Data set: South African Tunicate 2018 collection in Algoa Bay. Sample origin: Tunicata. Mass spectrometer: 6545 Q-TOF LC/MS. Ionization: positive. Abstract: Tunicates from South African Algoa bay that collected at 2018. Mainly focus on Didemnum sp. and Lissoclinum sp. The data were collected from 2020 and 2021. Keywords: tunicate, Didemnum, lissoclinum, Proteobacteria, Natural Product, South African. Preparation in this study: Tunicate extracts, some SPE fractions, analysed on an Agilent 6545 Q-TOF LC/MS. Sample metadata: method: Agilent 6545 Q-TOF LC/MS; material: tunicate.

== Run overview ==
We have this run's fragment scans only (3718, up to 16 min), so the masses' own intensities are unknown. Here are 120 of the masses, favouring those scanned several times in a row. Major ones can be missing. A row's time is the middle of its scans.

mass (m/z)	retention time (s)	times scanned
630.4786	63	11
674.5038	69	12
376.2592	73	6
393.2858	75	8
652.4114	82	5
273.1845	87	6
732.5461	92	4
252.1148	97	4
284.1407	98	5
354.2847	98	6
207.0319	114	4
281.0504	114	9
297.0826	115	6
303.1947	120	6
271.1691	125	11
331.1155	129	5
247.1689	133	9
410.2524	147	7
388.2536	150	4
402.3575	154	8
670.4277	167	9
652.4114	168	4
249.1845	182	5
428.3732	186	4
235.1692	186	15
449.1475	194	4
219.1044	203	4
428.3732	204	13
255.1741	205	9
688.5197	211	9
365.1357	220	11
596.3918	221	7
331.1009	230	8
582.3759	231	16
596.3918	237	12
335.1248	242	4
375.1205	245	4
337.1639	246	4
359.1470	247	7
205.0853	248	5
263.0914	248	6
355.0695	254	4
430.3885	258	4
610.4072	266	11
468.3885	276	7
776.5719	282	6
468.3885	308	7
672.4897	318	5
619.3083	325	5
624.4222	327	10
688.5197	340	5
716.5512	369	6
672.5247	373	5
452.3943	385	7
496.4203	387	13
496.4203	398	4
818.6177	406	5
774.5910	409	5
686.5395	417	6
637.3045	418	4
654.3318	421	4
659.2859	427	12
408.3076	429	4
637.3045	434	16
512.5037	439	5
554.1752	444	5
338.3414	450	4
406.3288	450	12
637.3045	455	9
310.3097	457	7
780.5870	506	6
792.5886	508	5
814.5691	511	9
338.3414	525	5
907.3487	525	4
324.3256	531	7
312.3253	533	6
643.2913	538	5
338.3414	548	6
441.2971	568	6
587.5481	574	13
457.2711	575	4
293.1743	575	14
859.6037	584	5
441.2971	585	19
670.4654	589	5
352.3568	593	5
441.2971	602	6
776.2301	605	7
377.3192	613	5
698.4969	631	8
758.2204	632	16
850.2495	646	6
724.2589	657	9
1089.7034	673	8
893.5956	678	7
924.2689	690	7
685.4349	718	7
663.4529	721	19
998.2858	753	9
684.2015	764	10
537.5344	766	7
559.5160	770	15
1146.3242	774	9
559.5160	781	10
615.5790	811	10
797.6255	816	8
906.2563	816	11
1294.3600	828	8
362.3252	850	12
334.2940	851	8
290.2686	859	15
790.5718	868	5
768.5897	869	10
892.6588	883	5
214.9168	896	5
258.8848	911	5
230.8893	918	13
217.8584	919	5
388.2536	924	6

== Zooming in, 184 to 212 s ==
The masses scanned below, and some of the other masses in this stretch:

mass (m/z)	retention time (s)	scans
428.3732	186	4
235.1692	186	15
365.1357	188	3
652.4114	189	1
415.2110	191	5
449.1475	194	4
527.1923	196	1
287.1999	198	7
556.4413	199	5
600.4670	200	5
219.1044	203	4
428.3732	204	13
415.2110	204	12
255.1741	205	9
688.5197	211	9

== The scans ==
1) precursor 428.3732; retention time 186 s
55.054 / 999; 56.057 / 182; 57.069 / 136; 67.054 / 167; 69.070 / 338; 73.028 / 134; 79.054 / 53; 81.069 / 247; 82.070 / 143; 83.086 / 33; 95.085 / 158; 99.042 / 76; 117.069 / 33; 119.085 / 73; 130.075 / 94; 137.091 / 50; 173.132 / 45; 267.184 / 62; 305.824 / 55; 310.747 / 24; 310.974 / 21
Ion formula C25H50NO4+; adduct and structure open.
Annotated peaks:
m/z 173.132 C13H17+
m/z 119.085 C9H11+
m/z 95.085 C7H11+
m/z 81.069 C6H9+
m/z 79.054 C6H7+
m/z 73.028 C3H5O2+
m/z 69.070 C5H9+
m/z 67.054 C5H7+
m/z 57.069 C4H9+
m/z 55.054 C4H7+

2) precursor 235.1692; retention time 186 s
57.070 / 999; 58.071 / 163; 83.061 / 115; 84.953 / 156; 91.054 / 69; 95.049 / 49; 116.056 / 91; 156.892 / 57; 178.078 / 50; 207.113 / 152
C15H23O2+; most likely C15H22O2 as [M+H]+. No structure assigned.
Annotated peaks:
m/z 95.049 C6H7O+
m/z 91.054 C7H7+
m/z 57.070 C4H9+
Chance of each structure for C15H22O2 [M+H]+:
3,5-Ditert-butyl-4-hydroxybenzaldehyde, CC(C)(C)c1cc(C=O)cc(C(C)(C)C)c1O (0.47)
3,5-Di-tert-butylsalicylaldehyde, CC(C)(C)c1cc(C=O)c(O)c(C(C)(C)C)c1 (0.22)
none of these (0.31)

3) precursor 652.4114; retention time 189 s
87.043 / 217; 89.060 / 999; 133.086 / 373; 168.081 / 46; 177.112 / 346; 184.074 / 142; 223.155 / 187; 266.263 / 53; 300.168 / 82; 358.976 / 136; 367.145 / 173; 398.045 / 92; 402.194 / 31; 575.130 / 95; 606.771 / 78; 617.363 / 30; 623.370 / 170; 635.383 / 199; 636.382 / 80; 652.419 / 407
Likely HO-PEG14-OH, OCCOCCOCCOCCOCCOCCOCCOCCOCCOCCOCCOCCOCCOCCO (C28H58O15, [M+NH4]+).
Annotated peaks:
m/z 652.419 precursor
m/z 636.382 C27H58NO15+ (CH4 lost)
m/z 635.383 C28H59O15+ (NH3 lost)
m/z 223.155 C10H23O5+ from *CCOCCOCCOCCOCCO
m/z 177.112 C8H17O4+ from *CCOCCOCCOCCO
m/z 168.081 C12H10N+
m/z 133.086 C6H13O3+ from *CCOCCOCCO
m/z 89.060 C4H9O2+ from *CCOCCO
Chance of each structure for C28H58O15 [M+NH4]+:
HO-PEG14-OH, OCCOCCOCCOCCOCCOCCOCCOCCOCCOCCOCCOCCOCCOCCO (0.87)
none of these (0.13)

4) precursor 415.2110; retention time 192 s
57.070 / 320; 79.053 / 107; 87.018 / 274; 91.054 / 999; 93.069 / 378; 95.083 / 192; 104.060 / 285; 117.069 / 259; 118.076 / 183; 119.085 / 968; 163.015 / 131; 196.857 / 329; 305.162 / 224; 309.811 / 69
Ion formula C24H31O6+; adduct and structure open.
Annotated peaks:
m/z 119.085 C9H11+
m/z 117.069 C9H9+
m/z 91.054 C7H7+
m/z 79.053 C6H7+
m/z 57.070 C4H9+
Chance of each structure for C24H32O7 [M+H-H2O]+:
Schizandrin, COc1cc2c(c(OC)c1OC)-c1c(cc(OC)c(OC)c1OC)CC(C)(O)C(C)C2 (0.44)
none of these (0.56)

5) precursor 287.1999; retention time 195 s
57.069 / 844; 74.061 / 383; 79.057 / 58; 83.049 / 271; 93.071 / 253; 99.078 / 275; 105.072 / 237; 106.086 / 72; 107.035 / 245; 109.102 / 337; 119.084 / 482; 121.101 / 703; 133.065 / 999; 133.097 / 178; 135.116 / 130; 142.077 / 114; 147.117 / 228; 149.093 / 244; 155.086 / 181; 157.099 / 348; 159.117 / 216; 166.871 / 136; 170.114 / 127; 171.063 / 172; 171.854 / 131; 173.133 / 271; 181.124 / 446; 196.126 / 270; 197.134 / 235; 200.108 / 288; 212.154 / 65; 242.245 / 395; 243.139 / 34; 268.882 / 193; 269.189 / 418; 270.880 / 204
Ion formula C19H27O2+; adduct and structure open.
Annotated peaks:
m/z 269.189 C19H25O+ (H2O lost)
m/z 196.126 C15H16+•
m/z 173.133 C13H17+
m/z 159.117 C12H15+
m/z 155.086 C12H11+
m/z 147.117 C11H15+
m/z 142.077 C11H10+•
m/z 135.116 C10H15+
m/z 133.065 C9H9O+
m/z 121.101 C9H13+
m/z 109.102 C8H13+
m/z 83.049 C5H7O+
m/z 57.069 C4H9+

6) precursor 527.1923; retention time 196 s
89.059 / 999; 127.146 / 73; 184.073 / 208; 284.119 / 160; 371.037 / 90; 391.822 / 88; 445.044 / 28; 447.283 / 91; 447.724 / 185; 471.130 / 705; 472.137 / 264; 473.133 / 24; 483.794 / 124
Losses from the precursor: C4H8 to 471.130. Tentative formulas, best first: C28H31O10+ 0.58. The first would be C28H30O10 as [M+H]+. Assuming C28H31O10+: fragments: 471.130 C24H23O10+, 89.059 C4H9O2+. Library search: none.

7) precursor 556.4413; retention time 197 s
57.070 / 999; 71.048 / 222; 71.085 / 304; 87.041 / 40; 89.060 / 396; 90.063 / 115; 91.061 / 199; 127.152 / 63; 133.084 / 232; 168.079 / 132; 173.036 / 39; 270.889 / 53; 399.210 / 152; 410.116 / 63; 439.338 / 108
C28H62NO9+; most likely C28H58O9 as [M+NH4]+. No structure assigned. Class: Organooxygen compounds.
Annotated peaks:
m/z 168.079 C9H12O3+•
m/z 89.060 C4H9O2+
m/z 71.085 C5H11+
m/z 57.070 C4H9+
Chance of each structure for C28H58O9 [M+NH4]+:
Octaethylene glycol monododecyl ether, CCCCCCCCCCCCOCCOCCOCCOCCOCCOCCOCCOCCO (0.45)
CCCCCCCCOCCOCCOCCOCCOCCOCCOCCOCCOCCCC (0.05)
CCCCCCOCCOCCOCCOCCOCCOCCOCCOCCOCCCCCC (0.04)
none of these (0.46)

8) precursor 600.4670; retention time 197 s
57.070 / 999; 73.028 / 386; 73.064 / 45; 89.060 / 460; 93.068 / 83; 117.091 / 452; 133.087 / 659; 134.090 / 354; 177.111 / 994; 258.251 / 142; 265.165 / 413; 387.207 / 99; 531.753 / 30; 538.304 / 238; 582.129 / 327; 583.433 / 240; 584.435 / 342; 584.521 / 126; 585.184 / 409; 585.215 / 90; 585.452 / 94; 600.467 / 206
Ion formula C30H66NO10+; adduct and structure open. Class: Organooxygen compounds.
Annotated peaks:
m/z 600.467 precursor
m/z 584.435 C29H62NO10+ (CH4 lost)
m/z 265.165 C12H25O6+
m/z 133.087 C6H13O3+
m/z 117.091 C6H13O2+
m/z 89.060 C4H9O2+
m/z 73.064 C4H9O+
m/z 73.028 C3H5O2+
m/z 57.070 C4H9+

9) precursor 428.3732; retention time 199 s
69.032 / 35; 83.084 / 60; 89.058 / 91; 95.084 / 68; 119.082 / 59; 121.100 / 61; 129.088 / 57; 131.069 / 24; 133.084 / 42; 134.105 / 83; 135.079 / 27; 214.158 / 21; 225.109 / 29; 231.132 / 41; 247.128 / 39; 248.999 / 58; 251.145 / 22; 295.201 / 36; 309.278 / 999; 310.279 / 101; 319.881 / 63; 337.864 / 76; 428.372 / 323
Ion formula C25H50NO4+; adduct and structure open. A better scan would help confirm this.
Annotated peaks:
m/z 428.372 precursor
m/z 309.278 C20H37O2+

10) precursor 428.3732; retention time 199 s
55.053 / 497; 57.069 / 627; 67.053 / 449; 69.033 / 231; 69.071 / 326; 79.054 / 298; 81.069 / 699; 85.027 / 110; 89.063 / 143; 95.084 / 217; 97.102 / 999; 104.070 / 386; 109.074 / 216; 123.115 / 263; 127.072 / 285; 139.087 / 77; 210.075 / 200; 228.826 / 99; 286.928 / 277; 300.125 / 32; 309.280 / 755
Ion formula C25H50NO4+; adduct and structure open.
Annotated peaks:
m/z 309.280 C20H37O2+
m/z 104.070 C4H10NO2+
m/z 97.102 C7H13+
m/z 81.069 C6H9+
m/z 79.054 C6H7+
m/z 69.033 C4H5O+
m/z 67.053 C5H7+
m/z 55.053 C4H7+

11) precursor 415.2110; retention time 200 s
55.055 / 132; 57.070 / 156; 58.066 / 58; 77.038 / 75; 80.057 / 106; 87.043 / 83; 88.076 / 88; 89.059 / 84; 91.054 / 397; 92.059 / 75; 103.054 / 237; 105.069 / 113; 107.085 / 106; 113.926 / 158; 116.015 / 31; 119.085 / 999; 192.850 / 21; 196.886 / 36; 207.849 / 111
Ion formula C24H31O6+; adduct and structure open.
Annotated peaks:
m/z 119.085 C9H11+
m/z 107.085 C8H11+
m/z 105.069 C8H9+
m/z 103.054 C8H7+
m/z 91.054 C7H7+
m/z 57.070 C4H9+
m/z 55.055 C4H7+
Chance of each structure for C24H32O7 [M+H-H2O]+:
Schizandrin, COc1cc2c(c(OC)c1OC)-c1c(cc(OC)c(OC)c1OC)CC(C)(O)C(C)C2 (0.44)
none of these (0.56)

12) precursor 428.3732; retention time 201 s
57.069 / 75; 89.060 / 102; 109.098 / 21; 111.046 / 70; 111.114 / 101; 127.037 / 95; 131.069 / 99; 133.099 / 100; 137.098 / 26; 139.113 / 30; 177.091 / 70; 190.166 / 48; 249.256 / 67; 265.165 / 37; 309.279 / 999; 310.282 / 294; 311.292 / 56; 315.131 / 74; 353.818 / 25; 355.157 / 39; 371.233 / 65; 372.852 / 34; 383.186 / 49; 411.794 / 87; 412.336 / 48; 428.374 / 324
Ion formula C25H50NO4+; adduct and structure open.
Annotated peaks:
m/z 428.374 precursor
m/z 309.279 C20H37O2+
m/z 249.256 C18H33+
m/z 177.091 C11H13O2+
m/z 57.069 C4H9+

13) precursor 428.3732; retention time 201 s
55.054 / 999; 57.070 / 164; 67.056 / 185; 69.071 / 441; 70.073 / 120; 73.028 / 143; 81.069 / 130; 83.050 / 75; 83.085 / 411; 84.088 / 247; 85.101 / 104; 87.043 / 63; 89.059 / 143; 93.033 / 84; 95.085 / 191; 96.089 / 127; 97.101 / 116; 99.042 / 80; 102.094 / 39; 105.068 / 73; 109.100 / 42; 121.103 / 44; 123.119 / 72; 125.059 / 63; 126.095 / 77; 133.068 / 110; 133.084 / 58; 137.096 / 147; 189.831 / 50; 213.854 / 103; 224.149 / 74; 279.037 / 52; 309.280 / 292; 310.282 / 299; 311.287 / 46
Ion formula C25H50NO4+; adduct and structure open.
Annotated peaks:
m/z 309.280 C20H37O2+
m/z 137.096 C9H13O+
m/z 97.101 C7H13+
m/z 95.085 C7H11+
m/z 93.033 C6H5O+
m/z 87.043 C4H7O2+
m/z 85.101 C6H13+
m/z 83.085 C6H11+
m/z 81.069 C6H9+
m/z 73.028 C3H5O2+
m/z 69.071 C5H9+
m/z 57.070 C4H9+
m/z 55.054 C4H7+

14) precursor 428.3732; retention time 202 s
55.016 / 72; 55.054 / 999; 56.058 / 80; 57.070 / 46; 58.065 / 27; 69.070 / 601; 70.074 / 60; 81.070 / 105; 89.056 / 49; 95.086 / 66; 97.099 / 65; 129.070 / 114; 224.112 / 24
Ion formula C25H50NO4+; adduct and structure open.
Annotated peaks:
m/z 129.070 C10H9+
m/z 95.086 C7H11+
m/z 81.070 C6H9+
m/z 69.070 C5H9+
m/z 57.070 C4H9+
m/z 55.054 C4H7+

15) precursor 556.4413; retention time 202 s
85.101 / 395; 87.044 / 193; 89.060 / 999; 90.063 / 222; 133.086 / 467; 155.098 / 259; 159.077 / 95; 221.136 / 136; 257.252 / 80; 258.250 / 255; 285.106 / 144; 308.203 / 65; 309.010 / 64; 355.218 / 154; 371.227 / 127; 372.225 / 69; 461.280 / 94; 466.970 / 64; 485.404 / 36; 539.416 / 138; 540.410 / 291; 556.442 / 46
Ion formula C28H62NO9+; adduct and structure open. Class: Organooxygen compounds.
Annotated peaks:
m/z 556.442 precursor
m/z 540.410 C27H58NO9+ (CH4 lost)
m/z 539.416 C28H59O9+ (NH3 lost)
m/z 371.227 C16H35O9+
m/z 133.086 C6H13O3+
m/z 89.060 C4H9O2+
m/z 87.044 C4H7O2+
m/z 85.101 C6H13+

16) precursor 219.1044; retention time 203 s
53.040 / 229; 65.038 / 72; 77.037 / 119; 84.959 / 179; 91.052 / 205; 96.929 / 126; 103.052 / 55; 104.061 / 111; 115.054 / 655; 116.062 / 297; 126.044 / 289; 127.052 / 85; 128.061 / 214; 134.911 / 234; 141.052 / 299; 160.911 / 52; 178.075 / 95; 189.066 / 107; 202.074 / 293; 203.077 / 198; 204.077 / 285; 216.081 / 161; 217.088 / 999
Formula: undetermined. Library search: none.

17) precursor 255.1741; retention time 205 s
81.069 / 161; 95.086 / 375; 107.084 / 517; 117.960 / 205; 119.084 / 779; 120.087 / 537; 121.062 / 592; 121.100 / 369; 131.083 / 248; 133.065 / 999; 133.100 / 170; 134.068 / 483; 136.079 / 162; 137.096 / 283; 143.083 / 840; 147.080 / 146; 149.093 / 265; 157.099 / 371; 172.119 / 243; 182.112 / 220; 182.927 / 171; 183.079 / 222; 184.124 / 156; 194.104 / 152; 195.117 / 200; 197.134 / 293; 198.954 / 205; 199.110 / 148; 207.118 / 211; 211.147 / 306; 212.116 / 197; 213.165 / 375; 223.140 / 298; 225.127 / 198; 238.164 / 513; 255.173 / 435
Ion formula probably C18H23O+. Much of the strong signal is not assigned to this ion.

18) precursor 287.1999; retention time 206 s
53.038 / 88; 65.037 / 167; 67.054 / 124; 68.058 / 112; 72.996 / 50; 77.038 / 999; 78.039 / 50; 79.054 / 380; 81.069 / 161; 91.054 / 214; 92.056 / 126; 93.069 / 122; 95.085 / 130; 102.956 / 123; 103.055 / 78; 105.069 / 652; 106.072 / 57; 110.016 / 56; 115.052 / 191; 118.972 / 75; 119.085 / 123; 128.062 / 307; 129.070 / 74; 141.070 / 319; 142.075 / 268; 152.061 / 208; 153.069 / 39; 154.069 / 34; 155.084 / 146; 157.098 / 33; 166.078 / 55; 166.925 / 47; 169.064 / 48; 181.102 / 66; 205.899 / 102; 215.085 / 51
Ion formula C19H27O2+; adduct and structure open.
Annotated peaks:
m/z 141.070 C11H9+
m/z 129.070 C10H9+
m/z 128.062 C10H8+•
m/z 119.085 C9H11+
m/z 105.069 C8H9+
m/z 103.055 C8H7+
m/z 95.085 C7H11+
m/z 91.054 C7H7+
m/z 81.069 C6H9+
m/z 79.054 C6H7+
m/z 77.038 C6H5+
m/z 67.054 C5H7+
m/z 53.038 C4H5+
Chance of each structure for C19H26O2 [M+H]+:
4-Androstene-3,17-dione, CC12CCC3C(CCC4=CC(=O)CCC43C)C1CCC2=O (0.24)
CC1CCC2C3CCC4=CC(=O)C=CC4(O)C3CCC12C (0.16)
none of these (0.60)

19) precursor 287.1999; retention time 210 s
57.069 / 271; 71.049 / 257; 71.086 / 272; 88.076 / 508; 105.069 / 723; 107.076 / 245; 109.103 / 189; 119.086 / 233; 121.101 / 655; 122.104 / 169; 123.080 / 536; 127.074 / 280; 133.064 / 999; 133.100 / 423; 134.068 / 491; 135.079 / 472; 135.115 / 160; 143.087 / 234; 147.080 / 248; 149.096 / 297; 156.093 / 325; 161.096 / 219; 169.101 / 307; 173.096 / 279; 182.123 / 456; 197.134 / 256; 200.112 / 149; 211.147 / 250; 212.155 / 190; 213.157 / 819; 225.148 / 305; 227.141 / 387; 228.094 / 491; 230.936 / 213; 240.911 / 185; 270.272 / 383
Ion formula probably C19H27O2+.

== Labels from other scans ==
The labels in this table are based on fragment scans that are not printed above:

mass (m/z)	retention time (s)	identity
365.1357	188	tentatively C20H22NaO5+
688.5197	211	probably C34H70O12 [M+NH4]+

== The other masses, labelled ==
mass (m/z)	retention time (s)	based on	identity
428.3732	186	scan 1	C25H50NO4+
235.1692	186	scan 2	probably C15H22O2 [M+H]+
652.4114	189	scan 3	likely HO-PEG14-OH, C28H58O15 [M+NH4]+, usually a lab contaminant
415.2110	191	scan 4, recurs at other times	C24H31O6+ (perhaps background, or a peak's tail)
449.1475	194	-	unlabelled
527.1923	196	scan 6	unlabelled
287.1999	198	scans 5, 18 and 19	C19H27O2+
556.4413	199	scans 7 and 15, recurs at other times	probably C28H58O9 [M+NH4]+ (perhaps background, or a peak's tail)
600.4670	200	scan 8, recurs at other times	C30H66NO10+ (perhaps background, or a peak's tail)
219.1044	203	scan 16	unlabelled
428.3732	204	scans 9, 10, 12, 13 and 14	probably C25H50NO4+
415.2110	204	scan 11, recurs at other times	C24H31O6+ (perhaps background, or a peak's tail)
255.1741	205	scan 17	tentatively C18H23O+ (the spectrum may be mixed)